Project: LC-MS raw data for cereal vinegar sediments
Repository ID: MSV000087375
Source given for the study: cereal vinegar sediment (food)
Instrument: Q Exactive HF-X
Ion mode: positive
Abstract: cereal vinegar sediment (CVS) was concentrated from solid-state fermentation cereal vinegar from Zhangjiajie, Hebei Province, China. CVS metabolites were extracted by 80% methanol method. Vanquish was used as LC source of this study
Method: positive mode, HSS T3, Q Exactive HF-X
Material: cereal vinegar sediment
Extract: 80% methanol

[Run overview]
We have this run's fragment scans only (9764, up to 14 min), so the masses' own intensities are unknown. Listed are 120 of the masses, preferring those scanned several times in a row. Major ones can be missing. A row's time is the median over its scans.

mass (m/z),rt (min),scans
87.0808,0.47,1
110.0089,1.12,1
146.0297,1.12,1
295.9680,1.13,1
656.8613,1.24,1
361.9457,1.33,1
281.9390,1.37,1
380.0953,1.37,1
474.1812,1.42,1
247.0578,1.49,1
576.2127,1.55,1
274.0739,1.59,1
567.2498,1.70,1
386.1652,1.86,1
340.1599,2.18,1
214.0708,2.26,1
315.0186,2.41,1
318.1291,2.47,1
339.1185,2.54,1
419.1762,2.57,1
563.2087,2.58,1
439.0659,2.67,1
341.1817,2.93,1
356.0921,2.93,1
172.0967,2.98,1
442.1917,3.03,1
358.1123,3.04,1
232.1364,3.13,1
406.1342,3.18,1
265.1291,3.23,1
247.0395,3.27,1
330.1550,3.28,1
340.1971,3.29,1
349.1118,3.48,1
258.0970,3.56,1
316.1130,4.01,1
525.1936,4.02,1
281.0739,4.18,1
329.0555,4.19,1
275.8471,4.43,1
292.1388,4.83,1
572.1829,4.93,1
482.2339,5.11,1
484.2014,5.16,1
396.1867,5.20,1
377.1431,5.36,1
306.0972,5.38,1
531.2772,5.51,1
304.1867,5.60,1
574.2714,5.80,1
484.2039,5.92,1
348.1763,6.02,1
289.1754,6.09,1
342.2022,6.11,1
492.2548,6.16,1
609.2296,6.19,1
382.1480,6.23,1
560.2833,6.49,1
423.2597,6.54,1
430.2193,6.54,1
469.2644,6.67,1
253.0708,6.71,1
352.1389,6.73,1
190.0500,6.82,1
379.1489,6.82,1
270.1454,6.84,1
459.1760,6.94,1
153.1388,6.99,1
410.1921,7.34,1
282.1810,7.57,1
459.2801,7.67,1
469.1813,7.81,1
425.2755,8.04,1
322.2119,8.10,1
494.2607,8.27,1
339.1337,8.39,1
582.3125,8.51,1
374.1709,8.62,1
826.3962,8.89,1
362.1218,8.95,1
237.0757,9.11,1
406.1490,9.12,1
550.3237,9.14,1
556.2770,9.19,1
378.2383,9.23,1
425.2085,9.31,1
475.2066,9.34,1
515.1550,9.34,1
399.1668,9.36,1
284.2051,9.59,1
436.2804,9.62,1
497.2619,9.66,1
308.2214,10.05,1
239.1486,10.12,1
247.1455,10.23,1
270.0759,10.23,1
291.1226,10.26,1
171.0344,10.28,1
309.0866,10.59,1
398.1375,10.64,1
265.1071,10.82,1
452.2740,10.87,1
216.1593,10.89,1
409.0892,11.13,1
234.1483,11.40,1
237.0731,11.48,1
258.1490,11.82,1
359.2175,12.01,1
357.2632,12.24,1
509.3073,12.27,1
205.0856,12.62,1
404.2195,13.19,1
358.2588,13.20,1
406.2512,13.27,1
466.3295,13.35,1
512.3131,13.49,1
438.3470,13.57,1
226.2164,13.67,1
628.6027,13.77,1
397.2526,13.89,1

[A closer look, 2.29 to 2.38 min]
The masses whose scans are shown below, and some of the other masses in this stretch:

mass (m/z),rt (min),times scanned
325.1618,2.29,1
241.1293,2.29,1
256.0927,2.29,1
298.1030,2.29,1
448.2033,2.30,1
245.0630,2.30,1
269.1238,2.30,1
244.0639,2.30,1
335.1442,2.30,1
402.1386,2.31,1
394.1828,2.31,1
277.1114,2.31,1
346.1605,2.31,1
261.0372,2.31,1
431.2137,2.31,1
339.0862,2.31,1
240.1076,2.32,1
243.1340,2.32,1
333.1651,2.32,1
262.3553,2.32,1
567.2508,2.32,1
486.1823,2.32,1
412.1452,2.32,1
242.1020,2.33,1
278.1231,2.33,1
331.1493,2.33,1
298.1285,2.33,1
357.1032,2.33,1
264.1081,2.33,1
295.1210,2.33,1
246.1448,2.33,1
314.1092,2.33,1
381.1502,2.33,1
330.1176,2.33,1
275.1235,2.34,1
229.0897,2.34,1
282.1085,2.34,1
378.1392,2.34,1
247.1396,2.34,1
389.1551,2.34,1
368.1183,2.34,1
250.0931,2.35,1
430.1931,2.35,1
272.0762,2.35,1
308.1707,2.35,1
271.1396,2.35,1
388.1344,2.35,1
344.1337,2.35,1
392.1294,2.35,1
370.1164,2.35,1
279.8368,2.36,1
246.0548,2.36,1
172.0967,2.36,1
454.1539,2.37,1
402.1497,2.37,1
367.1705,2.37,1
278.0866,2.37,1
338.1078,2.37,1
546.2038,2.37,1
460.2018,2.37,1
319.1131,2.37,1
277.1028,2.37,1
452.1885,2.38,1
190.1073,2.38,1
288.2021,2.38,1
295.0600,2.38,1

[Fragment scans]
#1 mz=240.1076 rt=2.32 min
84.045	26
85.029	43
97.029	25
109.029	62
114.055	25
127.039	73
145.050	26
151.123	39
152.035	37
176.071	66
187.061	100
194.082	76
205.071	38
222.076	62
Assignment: Ion formula C8H18NO7+; adduct and structure open.
Assigned peaks:
205.071: C8H13O6+
187.061: C8H11O5+
152.035: C7H6NO3+
145.050: C6H9O4+
127.039: C6H7O3+
109.029: C6H5O2+
97.029: C5H5O2+
85.029: C4H5O2+

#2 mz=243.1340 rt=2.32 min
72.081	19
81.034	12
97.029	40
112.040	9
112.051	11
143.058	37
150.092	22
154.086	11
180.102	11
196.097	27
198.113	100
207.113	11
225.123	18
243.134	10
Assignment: Ion formula C11H19N2O4+; adduct and structure open.
Assigned peaks:
243.134: precursor
207.113: C11H15N2O2+
198.113: C10H16NO3+
196.097: C10H14NO3+
180.102: C10H14NO2+
154.086: C8H12NO2+
150.092: C9H12NO+
112.040: C5H6NO2+
97.029: C5H5O2+
81.034: C5H5O+
72.081: C4H10N+

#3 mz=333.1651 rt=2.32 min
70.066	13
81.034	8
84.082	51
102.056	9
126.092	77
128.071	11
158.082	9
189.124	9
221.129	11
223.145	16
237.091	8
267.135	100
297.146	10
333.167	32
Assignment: Tentative composition C14H25N2O7+.
Assigned peaks:
333.167: precursor
297.146: C14H21N2O5+
267.135: C13H19N2O4+
223.145: C12H19N2O2+
221.129: C12H17N2O2+
189.124: C8H17N2O3+
158.082: C7H12NO3+
128.071: C6H10NO2+
126.092: C7H12NO+
102.056: C4H8NO2+
84.082: C5H10N+
81.034: C5H5O+
70.066: C4H8N+

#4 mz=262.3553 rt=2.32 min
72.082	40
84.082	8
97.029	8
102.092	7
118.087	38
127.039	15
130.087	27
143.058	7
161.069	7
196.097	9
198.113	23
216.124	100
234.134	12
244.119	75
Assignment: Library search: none. No confident formula.

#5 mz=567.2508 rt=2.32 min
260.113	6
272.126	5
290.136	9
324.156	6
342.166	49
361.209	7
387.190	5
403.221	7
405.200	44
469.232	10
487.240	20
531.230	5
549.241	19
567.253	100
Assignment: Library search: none. No confident formula. Losses from the precursor: C6H10O5 to 405.200.

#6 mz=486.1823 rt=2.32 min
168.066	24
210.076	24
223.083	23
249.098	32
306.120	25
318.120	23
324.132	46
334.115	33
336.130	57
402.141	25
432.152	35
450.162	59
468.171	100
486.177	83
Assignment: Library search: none. No confident formula. Losses from the precursor: C6H10O5 to 324.132, C6H12O6 to 306.120.

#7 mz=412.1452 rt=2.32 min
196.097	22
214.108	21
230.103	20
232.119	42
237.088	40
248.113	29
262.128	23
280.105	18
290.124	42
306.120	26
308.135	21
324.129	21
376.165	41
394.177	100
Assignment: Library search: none. No confident formula. Losses from the precursor: C5H8O4 to 280.105.

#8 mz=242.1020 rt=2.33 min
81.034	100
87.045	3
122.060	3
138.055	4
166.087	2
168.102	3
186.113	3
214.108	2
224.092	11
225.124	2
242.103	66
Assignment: Ion formula C11H16NO5+; adduct and structure open.
Assigned peaks:
242.103: precursor
224.092: C11H14NO4+
138.055: C7H8NO2+
81.034: C5H5O+

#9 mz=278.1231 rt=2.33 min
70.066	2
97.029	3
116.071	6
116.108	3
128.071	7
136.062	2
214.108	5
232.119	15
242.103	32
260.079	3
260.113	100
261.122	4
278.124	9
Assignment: Ion C11H20NO7+, likely [M+H]+ of C11H19NO7; structure open. Likely class: Carboxylic acids and derivatives.
Structure candidates for C11H19NO7 [M+H]+, most likely first:
N-(1-Deoxy-1-fructosyl)proline, O=C(O)C1CCCN1CC1(O)OC(CO)C(O)C1O: 0.27
O=C(O)C1CCCN1CC1(O)OCC(O)C(O)C1O: 0.16
O=C(OCC1OC(O)C(O)C(O)C1O)C1CCCN1: 0.04
O=CC(O)C(O)C(O)C(O)CN1CCCC1C(=O)O (in silico): 0.04
none of these: 0.49
Assigned peaks:
278.124: precursor
260.113: C11H18NO6+
242.103: C11H16NO5+
232.119: C10H18NO5+
214.108: C10H16NO4+
128.071: C6H10NO2+
116.071: C5H10NO2+

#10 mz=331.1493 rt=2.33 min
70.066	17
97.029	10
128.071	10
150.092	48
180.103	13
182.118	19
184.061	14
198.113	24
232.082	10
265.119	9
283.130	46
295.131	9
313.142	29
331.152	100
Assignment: Tentative composition C14H23N2O7+. This ion alone may not settle the call.
Assigned peaks:
331.152: precursor
313.142: C14H21N2O6+
295.131: C14H19N2O5+
283.130: C13H19N2O5+
265.119: C13H17N2O4+
232.082: C9H14NO6+
198.113: C10H16NO3+
184.061: C8H10NO4+
182.118: C10H16NO2+
180.103: C10H14NO2+
150.092: C9H12NO+
128.071: C6H10NO2+
97.029: C5H5O2+
70.066: C4H8N+

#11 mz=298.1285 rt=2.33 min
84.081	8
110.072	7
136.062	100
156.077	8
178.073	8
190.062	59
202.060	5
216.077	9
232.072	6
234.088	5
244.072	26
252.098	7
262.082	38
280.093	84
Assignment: Tentative composition C14H20NO6+. The call may need more than this one scan.

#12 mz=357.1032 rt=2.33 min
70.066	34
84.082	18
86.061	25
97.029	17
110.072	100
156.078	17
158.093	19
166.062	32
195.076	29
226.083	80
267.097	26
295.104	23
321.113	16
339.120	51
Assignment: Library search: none. No confident formula. Small ions: 158.093 C6H12N3O2+, 156.078 C6H10N3O2+, 110.072 C5H8N3+, 97.029 C5H5O2+, 86.061 C4H8NO+, 84.082 C5H10N+, 70.066 C4H8N+. Possible markers: 110.072 (histidine immonium), 84.082 (lysine or pipecolate immonium), 70.066 (proline immonium).

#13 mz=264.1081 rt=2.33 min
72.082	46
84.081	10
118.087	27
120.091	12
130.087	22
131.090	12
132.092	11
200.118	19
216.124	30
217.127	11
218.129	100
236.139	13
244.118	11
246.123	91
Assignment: Tentative composition C10H18NO7+. This scan alone may not settle the call. Some main peaks are unassigned, so the spectrum may be mixed.

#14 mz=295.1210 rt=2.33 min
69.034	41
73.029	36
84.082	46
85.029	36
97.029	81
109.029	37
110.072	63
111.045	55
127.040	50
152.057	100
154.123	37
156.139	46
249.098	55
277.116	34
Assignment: Tentative composition C11H20NO8+. What was isolated is the M+1 isotope of that ion.

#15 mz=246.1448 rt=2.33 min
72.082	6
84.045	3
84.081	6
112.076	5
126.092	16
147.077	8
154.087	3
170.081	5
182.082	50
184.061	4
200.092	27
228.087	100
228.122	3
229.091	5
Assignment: Tentative composition C10H20N3O4+.

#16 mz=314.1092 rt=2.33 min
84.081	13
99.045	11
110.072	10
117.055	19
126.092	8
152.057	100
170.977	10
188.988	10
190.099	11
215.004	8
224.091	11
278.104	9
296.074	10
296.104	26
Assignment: Tentative composition C11H16N5O6+.
Assigned peaks:
224.091: C9H12N4O3+•
190.099: C10H12N3O+
152.057: C5H6N5O+
126.092: C7H12NO+
117.055: C5H9O3+
110.072: C5H8N3+
99.045: C5H7O2+
84.081: C5H10N+

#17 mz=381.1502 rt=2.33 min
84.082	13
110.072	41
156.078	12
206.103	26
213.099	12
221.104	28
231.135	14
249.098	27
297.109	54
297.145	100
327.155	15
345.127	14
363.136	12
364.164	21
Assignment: Ion C14H25N2O10+, likely [M+H]+ of C14H24N2O10; structure open.

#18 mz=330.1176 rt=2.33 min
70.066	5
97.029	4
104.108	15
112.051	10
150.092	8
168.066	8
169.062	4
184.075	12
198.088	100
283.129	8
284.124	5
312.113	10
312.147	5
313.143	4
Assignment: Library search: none. No confident formula. Small ions: 150.092 C9H12NO+, 112.051 C4H6N3O+, 104.108 C5H14NO+, 70.066 C4H8N+.

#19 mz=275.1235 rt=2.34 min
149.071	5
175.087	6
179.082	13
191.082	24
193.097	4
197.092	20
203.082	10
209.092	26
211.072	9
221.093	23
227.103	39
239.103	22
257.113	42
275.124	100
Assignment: Ion C11H19N2O6+, likely [M+H]+ of C11H18N2O6; structure open.
Assigned peaks:
275.124: precursor
239.103: C11H15N2O4+
227.103: C10H15N2O4+
221.093: C11H13N2O3+
211.072: C9H11N2O4+
209.092: C10H13N2O3+
203.082: C11H11N2O2+
197.092: C9H13N2O3+
193.097: C10H13N2O2+
191.082: C10H11N2O2+
179.082: C9H11N2O2+
175.087: C10H11N2O+
149.071: C8H9N2O+

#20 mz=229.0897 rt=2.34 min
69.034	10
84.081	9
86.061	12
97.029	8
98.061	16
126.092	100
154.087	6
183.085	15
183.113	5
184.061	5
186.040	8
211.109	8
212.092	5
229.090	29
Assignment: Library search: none. No confident formula. Losses from the precursor: CH2O2 to 183.085. Small ions: 154.087 C8H12NO2+, 97.029 C5H5O2+, 69.034 C4H5O+.

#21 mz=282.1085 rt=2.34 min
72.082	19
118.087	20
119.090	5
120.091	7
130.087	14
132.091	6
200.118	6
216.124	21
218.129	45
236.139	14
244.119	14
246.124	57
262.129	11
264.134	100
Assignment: Ion formula C12H16N3O5+; adduct and structure open. This ion alone may not settle the call. Some main peaks are unassigned, so the spectrum may be mixed.

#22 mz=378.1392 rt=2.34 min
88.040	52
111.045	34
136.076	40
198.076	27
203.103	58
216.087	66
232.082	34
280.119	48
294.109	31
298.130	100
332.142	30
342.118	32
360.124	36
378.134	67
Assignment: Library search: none. No confident formula. Losses from the precursor: C6H10O4 to 232.082, C6H10O5 to 216.087, C6H12O6 to 198.076. Small ions: 136.076 C8H10NO+, 111.045 C6H7O2+, 88.040 C3H6NO2+. Possible markers: 136.076 (tyrosine immonium).

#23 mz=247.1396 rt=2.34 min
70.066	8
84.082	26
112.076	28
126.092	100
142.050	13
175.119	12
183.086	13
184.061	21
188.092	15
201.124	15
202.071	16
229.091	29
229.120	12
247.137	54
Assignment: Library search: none. Ranked ion formulas (unconfirmed): C9H19N4O4+, score 0.21. Small ions: 142.050 C6H8NO3+, 112.076 C6H10NO+, 84.082 C5H10N+, 70.066 C4H8N+. Possible markers: 84.082 (lysine or pipecolate immonium).

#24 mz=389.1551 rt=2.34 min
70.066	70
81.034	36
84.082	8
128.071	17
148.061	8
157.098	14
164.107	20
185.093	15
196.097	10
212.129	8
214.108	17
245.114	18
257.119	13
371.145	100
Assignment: Level 4: C16H24N2O9 | [M+H]+.
Assigned peaks:
371.145: C16H23N2O8+
245.114: C10H17N2O5+
214.108: C10H16NO4+
212.129: C11H18NO3+
196.097: C10H14NO3+
185.093: C8H13N2O3+
164.107: C10H14NO+
157.098: C7H13N2O2+
148.061: C5H10NO4+
128.071: C6H10NO2+
84.082: C5H10N+
81.034: C5H5O+
70.066: C4H8N+

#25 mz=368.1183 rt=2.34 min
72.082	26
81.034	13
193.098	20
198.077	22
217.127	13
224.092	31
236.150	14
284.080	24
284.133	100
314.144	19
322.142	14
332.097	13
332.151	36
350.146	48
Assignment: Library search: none. No confident formula. Small ions: 81.034 C5H5O+, 72.082 C4H10N+.

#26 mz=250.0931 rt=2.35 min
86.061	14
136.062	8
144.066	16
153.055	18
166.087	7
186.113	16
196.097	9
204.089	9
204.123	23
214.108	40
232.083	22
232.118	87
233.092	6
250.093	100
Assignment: Tentative composition C9H16NO7+. This ion alone may not settle the call.

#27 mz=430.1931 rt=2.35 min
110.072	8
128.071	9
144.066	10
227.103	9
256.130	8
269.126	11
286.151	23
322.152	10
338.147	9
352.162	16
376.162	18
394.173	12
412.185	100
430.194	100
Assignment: Tentative composition C17H28N5O8+.
Assigned peaks:
430.194: precursor
412.185: C17H26N5O7+
394.173: C17H24N5O6+
376.162: C17H22N5O5+
352.162: C15H22N5O5+
338.147: C14H20N5O5+
269.126: C11H17N4O4+
256.130: C11H18N3O4+
227.103: C10H15N2O4+
144.066: C6H10NO3+
128.071: C6H10NO2+
110.072: C5H8N3+

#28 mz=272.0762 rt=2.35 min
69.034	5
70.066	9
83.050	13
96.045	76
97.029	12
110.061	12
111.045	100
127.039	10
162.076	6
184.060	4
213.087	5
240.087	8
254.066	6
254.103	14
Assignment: Tentative composition C11H14NO7+.
Assigned peaks:
184.060: C8H10NO4+
127.039: C6H7O3+
111.045: C6H7O2+
110.061: C6H8NO+
97.029: C5H5O2+
96.045: C5H6NO+
83.050: C5H7O+
70.066: C4H8N+
69.034: C4H5O+

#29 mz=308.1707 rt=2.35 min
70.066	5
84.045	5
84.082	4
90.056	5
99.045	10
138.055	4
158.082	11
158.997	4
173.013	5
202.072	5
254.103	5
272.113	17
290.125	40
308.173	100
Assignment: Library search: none. No confident formula. Small ions: 158.082 C7H12NO3+, 99.045 C5H7O2+, 90.056 C3H8NO2+, 84.082 C5H10N+, 84.045 C4H6NO+, 70.066 C4H8N+.

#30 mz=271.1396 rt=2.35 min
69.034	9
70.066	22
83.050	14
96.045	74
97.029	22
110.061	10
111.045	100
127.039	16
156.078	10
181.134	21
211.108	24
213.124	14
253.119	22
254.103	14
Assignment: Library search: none. Ranked ion formulas (unconfirmed): C11H19N4O4+, score 0.57. The first would be C11H18N4O4 as [M+H]+. If C11H19N4O4+: fragments: 213.124 C10H17N2O3+, 211.108 C10H15N2O3+, 181.134 C10H17N2O+, 156.078 C6H10N3O2+, 127.039 C6H7O3+, 111.045 C6H7O2+, 110.061 C6H8NO+, 97.029 C5H5O2+, 96.045 C5H6NO+, 83.050 C5H7O+, 70.066 C4H8N+, 69.034 C4H5O+.

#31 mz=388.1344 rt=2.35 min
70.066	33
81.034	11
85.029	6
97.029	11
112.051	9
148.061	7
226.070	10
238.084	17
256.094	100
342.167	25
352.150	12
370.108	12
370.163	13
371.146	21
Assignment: Tentative composition C15H22N3O9+.
Assigned peaks:
256.094: C10H14N3O5+
238.084: C10H12N3O4+
148.061: C5H10NO4+
112.051: C4H6N3O+
97.029: C5H5O2+
85.029: C4H5O2+
81.034: C5H5O+
70.066: C4H8N+

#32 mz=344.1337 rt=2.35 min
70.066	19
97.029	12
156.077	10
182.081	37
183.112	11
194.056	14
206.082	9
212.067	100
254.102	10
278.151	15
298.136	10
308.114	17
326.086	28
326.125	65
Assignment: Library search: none. No confident formula. Losses from the precursor: H2O to 326.125, 2 H2O to 308.114, C6H10O5 to 182.081. Small ions: 156.077 C6H10N3O2+, 97.029 C5H5O2+, 70.066 C4H8N+. Possible markers: 70.066 (proline immonium).

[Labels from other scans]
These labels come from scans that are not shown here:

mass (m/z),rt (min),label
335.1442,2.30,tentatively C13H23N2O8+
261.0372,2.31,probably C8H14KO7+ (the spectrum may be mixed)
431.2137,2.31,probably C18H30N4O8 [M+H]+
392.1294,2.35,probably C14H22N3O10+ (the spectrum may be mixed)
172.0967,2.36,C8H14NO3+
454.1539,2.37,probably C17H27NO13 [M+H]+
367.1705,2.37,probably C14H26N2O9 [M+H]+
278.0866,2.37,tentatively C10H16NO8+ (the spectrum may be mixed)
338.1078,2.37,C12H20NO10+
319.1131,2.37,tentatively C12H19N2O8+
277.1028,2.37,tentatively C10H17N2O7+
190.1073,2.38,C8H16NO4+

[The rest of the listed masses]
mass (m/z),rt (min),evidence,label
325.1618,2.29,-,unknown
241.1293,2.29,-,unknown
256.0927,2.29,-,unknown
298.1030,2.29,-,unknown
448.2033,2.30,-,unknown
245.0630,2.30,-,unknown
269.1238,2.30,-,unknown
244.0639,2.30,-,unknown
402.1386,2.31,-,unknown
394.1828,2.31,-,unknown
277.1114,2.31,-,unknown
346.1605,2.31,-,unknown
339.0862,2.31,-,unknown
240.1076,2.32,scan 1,C8H18NO7+
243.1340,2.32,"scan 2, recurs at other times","C11H19N2O4+ (perhaps background, or a peak's tail)"
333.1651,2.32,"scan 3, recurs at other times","tentatively C14H25N2O7+ (perhaps background, or a peak's tail)"
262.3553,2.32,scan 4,unknown
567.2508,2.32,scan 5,unknown
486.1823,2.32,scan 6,unknown
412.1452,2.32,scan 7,unknown
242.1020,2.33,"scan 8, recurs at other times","C11H16NO5+ (perhaps background, or a peak's tail)"
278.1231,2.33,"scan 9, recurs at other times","probably C11H19NO7 [M+H]+ (perhaps background, or a peak's tail)"
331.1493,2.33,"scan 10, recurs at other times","tentatively C14H23N2O7+ (perhaps background, or a peak's tail)"
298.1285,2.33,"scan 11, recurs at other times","tentatively C14H20NO6+ (perhaps background, or a peak's tail)"
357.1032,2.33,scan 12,unknown
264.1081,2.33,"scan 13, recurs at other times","tentatively C10H18NO7+ (the spectrum may be mixed) (perhaps background, or a peak's tail)"
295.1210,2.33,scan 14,perhaps an isotope peak of C11H20NO8+
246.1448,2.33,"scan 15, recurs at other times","tentatively C10H20N3O4+ (perhaps background, or a peak's tail)"
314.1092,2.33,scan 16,tentatively C11H16N5O6+
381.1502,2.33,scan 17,probably C14H24N2O10 [M+H]+
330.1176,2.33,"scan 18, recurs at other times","unknown (perhaps background, or a peak's tail)"
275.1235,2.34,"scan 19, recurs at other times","probably C11H18N2O6 [M+H]+ (perhaps background, or a peak's tail)"
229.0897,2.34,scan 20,unknown
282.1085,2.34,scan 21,probably C12H16N3O5+ (the spectrum may be mixed)
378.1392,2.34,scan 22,unknown
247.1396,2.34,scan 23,unknown
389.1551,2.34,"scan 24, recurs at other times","probably C16H24N2O9 [M+H]+ (perhaps background, or a peak's tail)"
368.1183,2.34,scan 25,unknown
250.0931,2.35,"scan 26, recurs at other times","tentatively C9H16NO7+ (perhaps background, or a peak's tail)"
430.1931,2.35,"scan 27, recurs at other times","tentatively C17H28N5O8+ (perhaps background, or a peak's tail)"
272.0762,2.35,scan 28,tentatively C11H14NO7+
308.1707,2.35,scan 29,unknown
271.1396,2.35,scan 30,unknown
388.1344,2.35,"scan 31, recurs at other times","tentatively C15H22N3O9+ (perhaps background, or a peak's tail)"
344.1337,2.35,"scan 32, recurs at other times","unknown (perhaps background, or a peak's tail)"
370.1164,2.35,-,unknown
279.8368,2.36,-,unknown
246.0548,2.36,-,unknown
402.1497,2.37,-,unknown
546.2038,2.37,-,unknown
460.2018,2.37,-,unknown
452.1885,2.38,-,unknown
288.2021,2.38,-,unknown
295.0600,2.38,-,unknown